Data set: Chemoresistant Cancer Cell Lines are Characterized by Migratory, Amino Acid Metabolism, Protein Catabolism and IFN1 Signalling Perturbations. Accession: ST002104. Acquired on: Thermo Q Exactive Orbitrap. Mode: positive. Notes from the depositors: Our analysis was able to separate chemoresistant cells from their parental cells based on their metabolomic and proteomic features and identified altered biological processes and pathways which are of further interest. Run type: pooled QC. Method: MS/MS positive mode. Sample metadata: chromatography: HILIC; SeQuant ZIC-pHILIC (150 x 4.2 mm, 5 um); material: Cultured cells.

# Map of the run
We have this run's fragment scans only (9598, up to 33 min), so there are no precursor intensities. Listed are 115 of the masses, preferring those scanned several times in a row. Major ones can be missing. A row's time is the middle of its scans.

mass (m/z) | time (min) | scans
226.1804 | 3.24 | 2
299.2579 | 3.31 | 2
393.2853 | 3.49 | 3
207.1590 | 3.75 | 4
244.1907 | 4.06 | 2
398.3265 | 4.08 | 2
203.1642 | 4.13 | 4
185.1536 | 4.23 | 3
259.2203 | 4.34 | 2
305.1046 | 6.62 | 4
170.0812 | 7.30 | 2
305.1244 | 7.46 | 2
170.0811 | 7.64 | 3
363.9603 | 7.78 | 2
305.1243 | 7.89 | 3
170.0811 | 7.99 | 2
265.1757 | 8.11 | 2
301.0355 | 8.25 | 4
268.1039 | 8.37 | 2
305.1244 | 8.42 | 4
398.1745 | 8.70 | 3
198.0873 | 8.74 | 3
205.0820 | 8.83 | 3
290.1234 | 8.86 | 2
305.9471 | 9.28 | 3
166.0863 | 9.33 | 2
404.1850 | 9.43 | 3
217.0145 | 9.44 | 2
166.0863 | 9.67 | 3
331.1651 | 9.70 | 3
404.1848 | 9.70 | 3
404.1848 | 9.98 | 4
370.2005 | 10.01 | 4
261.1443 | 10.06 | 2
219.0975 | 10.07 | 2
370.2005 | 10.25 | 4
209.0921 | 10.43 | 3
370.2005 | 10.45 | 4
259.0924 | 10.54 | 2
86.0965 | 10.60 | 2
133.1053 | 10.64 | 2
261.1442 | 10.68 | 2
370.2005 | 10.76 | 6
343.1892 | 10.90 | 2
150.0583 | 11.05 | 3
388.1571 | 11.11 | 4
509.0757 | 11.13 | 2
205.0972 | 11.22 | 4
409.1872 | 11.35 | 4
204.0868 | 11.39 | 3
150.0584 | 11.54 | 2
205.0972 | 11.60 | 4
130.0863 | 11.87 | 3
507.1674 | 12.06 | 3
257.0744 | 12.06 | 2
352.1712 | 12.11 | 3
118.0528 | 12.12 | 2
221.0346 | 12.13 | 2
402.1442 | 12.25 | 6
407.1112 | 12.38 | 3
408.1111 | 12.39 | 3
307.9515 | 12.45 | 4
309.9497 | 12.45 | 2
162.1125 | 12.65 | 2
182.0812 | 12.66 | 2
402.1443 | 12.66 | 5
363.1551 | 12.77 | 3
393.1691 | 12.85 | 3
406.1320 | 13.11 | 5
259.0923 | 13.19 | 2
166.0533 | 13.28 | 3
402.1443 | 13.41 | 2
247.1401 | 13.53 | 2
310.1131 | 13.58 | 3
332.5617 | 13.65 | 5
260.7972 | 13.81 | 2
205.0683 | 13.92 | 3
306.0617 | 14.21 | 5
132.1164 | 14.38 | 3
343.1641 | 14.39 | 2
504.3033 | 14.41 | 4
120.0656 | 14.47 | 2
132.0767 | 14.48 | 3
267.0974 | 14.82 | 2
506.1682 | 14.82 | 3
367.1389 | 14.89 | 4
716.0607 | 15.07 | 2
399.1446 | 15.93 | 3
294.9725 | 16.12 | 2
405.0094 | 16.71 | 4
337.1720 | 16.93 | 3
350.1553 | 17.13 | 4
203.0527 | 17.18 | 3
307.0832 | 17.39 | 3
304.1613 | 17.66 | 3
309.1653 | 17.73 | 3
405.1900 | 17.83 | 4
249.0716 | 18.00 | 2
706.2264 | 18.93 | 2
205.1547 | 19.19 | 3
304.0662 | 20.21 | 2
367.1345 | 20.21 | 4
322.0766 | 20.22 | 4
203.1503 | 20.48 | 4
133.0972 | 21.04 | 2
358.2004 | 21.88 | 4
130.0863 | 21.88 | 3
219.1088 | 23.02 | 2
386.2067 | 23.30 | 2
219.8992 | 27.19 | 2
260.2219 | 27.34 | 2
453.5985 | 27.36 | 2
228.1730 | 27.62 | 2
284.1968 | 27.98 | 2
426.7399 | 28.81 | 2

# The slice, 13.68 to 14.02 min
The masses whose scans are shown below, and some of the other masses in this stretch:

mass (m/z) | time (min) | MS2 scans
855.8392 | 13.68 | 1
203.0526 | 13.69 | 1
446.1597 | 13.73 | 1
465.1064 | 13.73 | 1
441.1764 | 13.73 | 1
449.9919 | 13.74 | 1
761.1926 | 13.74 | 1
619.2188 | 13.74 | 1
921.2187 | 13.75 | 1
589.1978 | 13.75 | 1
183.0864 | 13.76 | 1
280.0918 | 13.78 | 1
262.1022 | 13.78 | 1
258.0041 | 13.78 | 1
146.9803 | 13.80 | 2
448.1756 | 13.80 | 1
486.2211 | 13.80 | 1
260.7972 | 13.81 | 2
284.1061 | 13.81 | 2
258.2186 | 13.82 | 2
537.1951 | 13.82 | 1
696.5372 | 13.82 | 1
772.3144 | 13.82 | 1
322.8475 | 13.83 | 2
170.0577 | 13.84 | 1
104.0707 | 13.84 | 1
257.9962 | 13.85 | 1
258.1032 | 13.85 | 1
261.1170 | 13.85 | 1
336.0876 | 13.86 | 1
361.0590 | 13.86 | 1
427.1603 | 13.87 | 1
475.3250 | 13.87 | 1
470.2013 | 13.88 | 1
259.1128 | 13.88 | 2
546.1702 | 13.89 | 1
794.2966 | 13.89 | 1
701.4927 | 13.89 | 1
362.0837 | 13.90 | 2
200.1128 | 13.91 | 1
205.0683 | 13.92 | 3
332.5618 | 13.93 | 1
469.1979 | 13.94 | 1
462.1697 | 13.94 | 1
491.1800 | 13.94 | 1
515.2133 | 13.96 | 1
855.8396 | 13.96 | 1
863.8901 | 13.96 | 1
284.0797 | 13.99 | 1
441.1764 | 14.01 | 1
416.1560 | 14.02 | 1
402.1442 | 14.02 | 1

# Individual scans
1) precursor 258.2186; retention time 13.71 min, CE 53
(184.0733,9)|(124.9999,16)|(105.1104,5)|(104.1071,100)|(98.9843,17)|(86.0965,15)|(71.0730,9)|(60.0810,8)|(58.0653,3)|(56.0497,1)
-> Small ions: 104.1071 C5H14NO+, 86.0965 C5H12N+, 60.0810 C3H10N+. Possible markers: 104.1071 (choline). The spectrum may be mixed.

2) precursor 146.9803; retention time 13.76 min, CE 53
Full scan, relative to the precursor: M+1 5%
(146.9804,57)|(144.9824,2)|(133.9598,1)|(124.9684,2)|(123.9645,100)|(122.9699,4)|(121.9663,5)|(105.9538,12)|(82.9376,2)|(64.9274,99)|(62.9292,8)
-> Reads as inorganic or metal-containing ion.

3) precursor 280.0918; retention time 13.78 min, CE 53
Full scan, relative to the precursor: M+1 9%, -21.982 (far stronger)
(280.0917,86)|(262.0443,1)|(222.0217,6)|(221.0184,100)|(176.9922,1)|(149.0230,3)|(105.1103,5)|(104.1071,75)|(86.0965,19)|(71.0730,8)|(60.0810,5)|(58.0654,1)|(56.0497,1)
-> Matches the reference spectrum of Glycero-3-phosphocholine. Formula C8H20NO6P, ion [M+Na]+, structure O=P([O-])(OCC[N+](C)(C)C)OCC(O)CO. No standard was run, so an isomer is possible.
Fragment ions:
  58.0654 C3H8N+ dimethyliminium
  60.0810 C3H10N+ protonated trimethylamine
  86.0965 C5H12N+
  104.1071 C5H14NO+ choline
  176.9922 C3H7NaO5P+
  221.0184 C5H11NaO6P+
  280.0917 C8H20NNaO6P+ (precursor)

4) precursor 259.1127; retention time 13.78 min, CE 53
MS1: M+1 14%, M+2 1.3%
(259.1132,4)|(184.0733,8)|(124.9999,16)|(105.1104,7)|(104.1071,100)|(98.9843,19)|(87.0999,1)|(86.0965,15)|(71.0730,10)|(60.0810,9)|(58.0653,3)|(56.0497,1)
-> Small ions: 104.1071 C5H14NO+, 86.0965 C5H12N+, 60.0810 C3H10N+. Possible markers: 104.1071 (choline).

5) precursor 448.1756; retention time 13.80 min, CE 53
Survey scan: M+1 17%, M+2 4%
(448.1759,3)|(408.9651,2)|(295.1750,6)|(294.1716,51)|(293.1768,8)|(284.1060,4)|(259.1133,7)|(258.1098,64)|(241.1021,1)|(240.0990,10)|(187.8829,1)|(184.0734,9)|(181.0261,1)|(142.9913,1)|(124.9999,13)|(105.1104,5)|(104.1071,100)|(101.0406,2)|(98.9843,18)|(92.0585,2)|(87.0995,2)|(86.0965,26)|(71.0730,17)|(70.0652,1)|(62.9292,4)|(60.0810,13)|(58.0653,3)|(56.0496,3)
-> Small ions: 104.1071 C5H14NO+, 86.0965 C5H12N+, 60.0810 C3H10N+. Possible markers: 104.1071 (choline).

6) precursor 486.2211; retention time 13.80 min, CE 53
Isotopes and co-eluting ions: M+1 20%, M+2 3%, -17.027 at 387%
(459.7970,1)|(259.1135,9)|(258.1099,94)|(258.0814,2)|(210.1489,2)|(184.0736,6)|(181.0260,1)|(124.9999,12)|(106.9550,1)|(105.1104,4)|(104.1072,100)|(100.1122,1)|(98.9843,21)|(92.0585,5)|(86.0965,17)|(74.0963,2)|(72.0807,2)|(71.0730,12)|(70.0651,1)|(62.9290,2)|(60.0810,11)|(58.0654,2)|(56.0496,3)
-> Small ions: 104.1072 C5H14NO+, 86.0965 C5H12N+, 60.0810 C3H10N+. Possible markers: 104.1072 (choline). Formula candidates: C23H33N3NaO7+ 0.25.

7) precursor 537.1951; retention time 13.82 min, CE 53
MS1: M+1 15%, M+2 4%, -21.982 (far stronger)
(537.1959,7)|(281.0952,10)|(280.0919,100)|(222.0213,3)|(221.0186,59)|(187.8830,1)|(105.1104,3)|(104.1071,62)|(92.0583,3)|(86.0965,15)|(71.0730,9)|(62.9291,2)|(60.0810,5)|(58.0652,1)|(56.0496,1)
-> Elutes with scan 3, and the two masses fit one molecule, C8H20NO6P, as [M+Na]+ there and [2M+Na]+ here. The ion is then C16H40N2NaO12P2+.
Fragment ions:
  60.0810 C3H10N+
  86.0965 C5H12N+
  104.1071 C5H14NO+
  280.0919 C8H20NNaO6P+
  537.1959 C16H40N2NaO12P2+ (precursor)

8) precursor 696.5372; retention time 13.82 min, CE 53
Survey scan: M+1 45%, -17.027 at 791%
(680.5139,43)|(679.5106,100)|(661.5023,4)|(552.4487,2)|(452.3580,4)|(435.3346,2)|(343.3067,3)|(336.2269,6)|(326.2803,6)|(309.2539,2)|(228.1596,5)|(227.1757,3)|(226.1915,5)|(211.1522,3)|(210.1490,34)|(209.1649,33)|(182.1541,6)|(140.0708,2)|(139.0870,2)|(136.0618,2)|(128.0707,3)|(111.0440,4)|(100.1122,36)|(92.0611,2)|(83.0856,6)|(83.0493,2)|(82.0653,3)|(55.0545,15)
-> Tentatively O=C1CCCCC(=O)NCCCCCCNC(=O)CCCCC(=O)NCCCCCCNC(=O)CCCCC(=O)NCCCCCCN1 or a related isomer (C36H66N6O6, [M+NH4]+).
Fragment ions:
  55.0545 C4H7+
  83.0856 C6H11+
  100.1122 C6H14N+
  111.0440 C6H7O2+
  182.1541 C11H20NO+
  209.1649 C12H21N2O+
  210.1490 C12H20NO2+
  226.1915 C12H24N3O+
  228.1596 C12H22NO3+
  326.2803 C18H36N3O2+
  661.5023 C36H65N6O5+
  679.5106 C36H67N6O6+
Chance of each structure for C36H66N6O6 [M+NH4]+:
  O=C1CCCCC(=O)NCCCCCCNC(=O)CCCCC(=O)NCCCCCCNC(=O)CCCCC(=O)NCCCCCCN1 (0.36)
  other (0.64)

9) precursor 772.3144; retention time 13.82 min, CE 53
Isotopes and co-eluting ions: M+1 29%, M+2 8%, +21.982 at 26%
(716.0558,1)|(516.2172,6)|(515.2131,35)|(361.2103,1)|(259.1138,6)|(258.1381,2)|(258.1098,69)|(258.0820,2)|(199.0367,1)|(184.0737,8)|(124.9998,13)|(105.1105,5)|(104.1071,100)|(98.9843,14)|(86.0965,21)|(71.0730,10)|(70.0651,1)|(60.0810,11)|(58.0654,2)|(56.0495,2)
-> Small ions: 104.1071 C5H14NO+, 86.0965 C5H12N+, 60.0810 C3H10N+. Possible markers: 104.1071 (choline).

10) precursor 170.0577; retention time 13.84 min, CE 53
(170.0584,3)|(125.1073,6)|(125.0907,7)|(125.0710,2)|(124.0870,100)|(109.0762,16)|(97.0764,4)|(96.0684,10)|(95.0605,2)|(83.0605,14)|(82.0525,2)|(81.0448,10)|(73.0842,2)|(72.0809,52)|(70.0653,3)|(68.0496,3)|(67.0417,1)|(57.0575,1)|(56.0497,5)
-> Ion formula probably C4H13NO4P+. The call may need more than this one scan. Much of the strong signal is not assigned to this ion. The spectrum may be mixed.

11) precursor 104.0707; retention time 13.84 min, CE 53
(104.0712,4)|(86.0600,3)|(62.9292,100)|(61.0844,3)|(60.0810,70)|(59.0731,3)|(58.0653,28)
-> C4H10NO2+; most likely C4H9NO2 as [M+H]+. No structure assigned. The spectrum may be mixed.

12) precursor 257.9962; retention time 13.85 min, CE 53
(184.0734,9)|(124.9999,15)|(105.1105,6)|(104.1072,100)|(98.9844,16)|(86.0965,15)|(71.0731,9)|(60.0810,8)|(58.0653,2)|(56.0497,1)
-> Unknown. The spectrum may be mixed.

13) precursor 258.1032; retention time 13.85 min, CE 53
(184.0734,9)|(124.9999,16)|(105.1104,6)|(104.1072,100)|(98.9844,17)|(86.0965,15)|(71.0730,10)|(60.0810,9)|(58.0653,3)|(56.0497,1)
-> Unknown. The spectrum may be mixed.

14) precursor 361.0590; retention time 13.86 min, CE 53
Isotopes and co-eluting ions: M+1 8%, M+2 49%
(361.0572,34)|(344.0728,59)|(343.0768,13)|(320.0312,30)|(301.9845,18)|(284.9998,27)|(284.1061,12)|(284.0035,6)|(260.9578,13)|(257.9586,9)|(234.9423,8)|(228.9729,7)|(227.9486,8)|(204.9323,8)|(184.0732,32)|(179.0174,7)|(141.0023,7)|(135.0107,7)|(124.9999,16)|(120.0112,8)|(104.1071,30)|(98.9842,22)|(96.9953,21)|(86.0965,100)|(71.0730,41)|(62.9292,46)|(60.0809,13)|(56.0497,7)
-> Small ions: 104.1071 C5H14NO+, 86.0965 C5H12N+, 60.0809 C3H10N+, 56.0497 C3H6N+. Possible markers: 104.1071 (choline).

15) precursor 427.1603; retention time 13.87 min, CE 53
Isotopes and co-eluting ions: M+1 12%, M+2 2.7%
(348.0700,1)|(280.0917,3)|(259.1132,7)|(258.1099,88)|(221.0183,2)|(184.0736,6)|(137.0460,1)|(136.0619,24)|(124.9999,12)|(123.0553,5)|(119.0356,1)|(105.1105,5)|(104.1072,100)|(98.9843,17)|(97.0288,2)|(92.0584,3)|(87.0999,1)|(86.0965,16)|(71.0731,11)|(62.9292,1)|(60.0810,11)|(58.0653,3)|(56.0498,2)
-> Small ions: 136.0619 C5H6N5+, 123.0553 C6H7N2O+, 104.1072 C5H14NO+, 86.0965 C5H12N+, 60.0810 C3H10N+. Possible markers: 136.0619 (protonated adenine), 104.1072 (choline).

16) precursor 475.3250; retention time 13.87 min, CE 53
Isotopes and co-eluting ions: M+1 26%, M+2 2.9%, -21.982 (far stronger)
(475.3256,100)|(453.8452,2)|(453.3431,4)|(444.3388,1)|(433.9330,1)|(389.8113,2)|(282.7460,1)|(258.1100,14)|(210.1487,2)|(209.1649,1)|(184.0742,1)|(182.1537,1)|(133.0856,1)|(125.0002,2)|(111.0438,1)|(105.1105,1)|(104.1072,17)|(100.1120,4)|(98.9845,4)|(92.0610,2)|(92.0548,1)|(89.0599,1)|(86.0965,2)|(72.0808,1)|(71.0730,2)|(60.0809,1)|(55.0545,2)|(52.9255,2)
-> Small ions: 133.0856 C6H13O3+, 111.0438 C6H7O2+, 104.1072 C5H14NO+, 100.1120 C6H14N+, 89.0599 C4H9O2+, 86.0965 C5H12N+, 72.0808 C4H10N+, 60.0809 C3H10N+, 55.0545 C4H7+. Possible markers: 104.1072 (choline).

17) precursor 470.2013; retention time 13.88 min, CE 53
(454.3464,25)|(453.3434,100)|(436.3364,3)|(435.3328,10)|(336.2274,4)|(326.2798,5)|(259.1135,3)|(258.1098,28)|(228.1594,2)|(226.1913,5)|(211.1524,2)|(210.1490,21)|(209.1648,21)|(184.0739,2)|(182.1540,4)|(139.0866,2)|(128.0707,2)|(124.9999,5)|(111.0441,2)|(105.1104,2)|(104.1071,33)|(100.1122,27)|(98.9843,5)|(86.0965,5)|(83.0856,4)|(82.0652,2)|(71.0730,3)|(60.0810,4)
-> Small ions: 104.1071 C5H14NO+, 100.1122 C6H14N+, 86.0965 C5H12N+. Possible markers: 104.1071 (choline). The spectrum may be mixed.

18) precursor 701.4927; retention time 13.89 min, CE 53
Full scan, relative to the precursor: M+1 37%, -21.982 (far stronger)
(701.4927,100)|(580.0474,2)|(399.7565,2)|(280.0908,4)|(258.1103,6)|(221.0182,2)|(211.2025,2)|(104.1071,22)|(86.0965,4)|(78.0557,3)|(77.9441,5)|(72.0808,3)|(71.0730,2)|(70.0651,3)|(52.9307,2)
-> [M+Na]+ of C36H66N6O6; best candidate, uncertain: O=C1CCCCC(=O)NCCCCCCNC(=O)CCCCC(=O)NCCCCCCNC(=O)CCCCC(=O)NCCCCCCN1. Another ion of the same compound would help confirm this.
Fragment ions:
  70.0651 C4H8N+
  72.0808 C4H10N+
  78.0557 C2H8NO2+
  86.0965 C5H12N+
  104.1071 C5H14NO+
  258.1103 C13H17NNaO3+
  280.0908 C10H15N3NaO5+
  701.4927 C36H66N6NaO6+ (precursor)

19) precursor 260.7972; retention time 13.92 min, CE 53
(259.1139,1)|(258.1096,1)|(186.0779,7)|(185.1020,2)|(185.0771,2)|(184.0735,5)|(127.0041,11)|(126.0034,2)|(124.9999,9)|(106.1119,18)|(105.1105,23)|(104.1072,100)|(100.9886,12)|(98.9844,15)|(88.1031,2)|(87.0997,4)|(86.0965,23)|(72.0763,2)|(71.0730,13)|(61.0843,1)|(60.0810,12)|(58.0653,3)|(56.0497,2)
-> Small ions: 60.0810 C3H10N+. The spectrum may be mixed.

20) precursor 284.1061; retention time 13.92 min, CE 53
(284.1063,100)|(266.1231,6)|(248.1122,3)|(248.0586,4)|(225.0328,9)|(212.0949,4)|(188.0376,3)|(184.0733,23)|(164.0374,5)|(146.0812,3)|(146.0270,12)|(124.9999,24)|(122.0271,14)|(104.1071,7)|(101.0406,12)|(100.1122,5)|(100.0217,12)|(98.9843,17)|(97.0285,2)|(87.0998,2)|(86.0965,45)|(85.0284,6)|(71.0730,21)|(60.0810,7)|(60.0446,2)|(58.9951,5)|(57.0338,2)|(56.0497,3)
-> Precursor loses C3H9N to 225.0328. Small ions: 146.0812 C6H12NO3+, 104.1071 C5H14NO+, 100.1122 C6H14N+, 86.0965 C5H12N+, 85.0284 C4H5O2+, 60.0810 C3H10N+, 60.0446 C2H6NO+, 57.0338 C3H5O+, 56.0497 C3H6N+. Possible markers: 104.1071 (choline).

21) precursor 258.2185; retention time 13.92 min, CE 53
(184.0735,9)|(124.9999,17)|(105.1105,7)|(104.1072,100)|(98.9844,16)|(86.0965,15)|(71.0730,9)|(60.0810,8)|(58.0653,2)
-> Small ions: 104.1072 C5H14NO+, 86.0965 C5H12N+, 60.0810 C3H10N+. Possible markers: 104.1072 (choline). The spectrum may be mixed.

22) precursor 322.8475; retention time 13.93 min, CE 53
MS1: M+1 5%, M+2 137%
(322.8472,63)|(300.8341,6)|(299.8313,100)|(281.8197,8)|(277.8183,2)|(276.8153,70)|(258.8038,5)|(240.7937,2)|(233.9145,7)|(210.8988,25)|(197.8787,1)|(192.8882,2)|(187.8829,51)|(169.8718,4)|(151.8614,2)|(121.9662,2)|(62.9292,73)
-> Reads as inorganic or metal-containing ion.

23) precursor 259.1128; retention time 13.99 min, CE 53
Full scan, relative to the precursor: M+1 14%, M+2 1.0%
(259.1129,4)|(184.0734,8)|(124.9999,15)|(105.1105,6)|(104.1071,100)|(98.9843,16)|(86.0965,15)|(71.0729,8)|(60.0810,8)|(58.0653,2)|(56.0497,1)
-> Small ions: 104.1071 C5H14NO+, 86.0965 C5H12N+, 60.0810 C3H10N+. Possible markers: 104.1071 (choline).

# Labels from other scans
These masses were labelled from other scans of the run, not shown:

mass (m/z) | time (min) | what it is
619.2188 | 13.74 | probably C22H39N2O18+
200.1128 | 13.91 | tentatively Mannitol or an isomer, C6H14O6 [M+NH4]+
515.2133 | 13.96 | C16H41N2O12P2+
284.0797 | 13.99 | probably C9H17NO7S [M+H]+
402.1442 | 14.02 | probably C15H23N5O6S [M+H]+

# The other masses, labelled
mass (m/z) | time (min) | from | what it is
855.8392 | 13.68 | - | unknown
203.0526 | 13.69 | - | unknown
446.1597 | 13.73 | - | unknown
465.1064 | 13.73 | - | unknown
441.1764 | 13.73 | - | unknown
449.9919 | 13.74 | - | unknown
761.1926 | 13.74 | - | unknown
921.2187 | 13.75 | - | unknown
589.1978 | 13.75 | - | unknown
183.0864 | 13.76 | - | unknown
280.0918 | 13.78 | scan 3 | putatively Glycero-3-phosphocholine, C8H20NO6P [M+Na]+
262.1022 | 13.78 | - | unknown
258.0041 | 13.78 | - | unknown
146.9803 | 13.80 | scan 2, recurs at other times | probably an inorganic or metal-containing ion (perhaps background, or a peak's tail)
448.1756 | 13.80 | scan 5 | unknown
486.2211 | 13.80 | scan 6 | unknown
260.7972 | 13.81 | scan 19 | unknown
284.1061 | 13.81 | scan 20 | unknown
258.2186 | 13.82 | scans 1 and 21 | unknown
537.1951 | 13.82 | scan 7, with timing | probably [2M+Na]+ of the molecule that gives 280.0918 (putatively Glycero-3-phosphocholine)
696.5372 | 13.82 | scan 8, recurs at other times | tentatively O=C1CCCCC(=O)NCCCCCCNC(=O)CCCCC(=O)NCCCCCCNC(=O)CCCCC(=O)NCCCCCCN1 or an isomer, C36H66N6O6 [M+NH4]+, usually a lab contaminant (perhaps background, or a peak's tail)
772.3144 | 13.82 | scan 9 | unknown
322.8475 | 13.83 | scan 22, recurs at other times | probably an inorganic or metal-containing ion (perhaps background, or a peak's tail)
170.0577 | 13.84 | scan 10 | tentatively C4H13NO4P+ (the spectrum may be mixed)
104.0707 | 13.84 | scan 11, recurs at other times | probably C4H9NO2 [M+H]+ (the spectrum may be mixed) (perhaps background, or a peak's tail)
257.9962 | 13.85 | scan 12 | unknown
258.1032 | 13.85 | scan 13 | unknown
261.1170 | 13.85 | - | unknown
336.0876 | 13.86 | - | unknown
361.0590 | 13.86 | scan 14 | unknown
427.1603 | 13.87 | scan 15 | unknown
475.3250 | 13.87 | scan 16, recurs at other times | unknown (perhaps background, or a peak's tail)
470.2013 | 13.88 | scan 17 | unknown
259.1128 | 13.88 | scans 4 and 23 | unknown
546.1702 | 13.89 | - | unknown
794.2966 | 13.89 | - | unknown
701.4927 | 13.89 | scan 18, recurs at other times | tentatively O=C1CCCCC(=O)NCCCCCCNC(=O)CCCCC(=O)NCCCCCCNC(=O)CCCCC(=O)NCCCCCCN1, C36H66N6O6 [M+Na]+, usually a lab contaminant (perhaps background, or a peak's tail)
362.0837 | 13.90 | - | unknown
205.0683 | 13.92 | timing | probably [M+Na]+ of the molecule that gives 200.1128 (tentatively Mannitol or an isomer)
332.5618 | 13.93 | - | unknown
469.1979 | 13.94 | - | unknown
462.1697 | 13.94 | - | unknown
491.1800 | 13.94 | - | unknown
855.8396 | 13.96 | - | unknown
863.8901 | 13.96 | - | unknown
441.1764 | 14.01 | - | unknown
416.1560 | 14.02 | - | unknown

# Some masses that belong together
- At 13.78 min, 2 masses probably come from one molecule, putatively Glycero-3-phosphocholine (C8H20NO6P): 280.0918 [M+Na]+ and 537.1951 [2M+Na]+.
- At 13.91 min, 2 masses probably come from one molecule, tentatively Mannitol or an isomer (C6H14O6): 200.1128 [M+NH4]+ and 205.0683 [M+Na]+.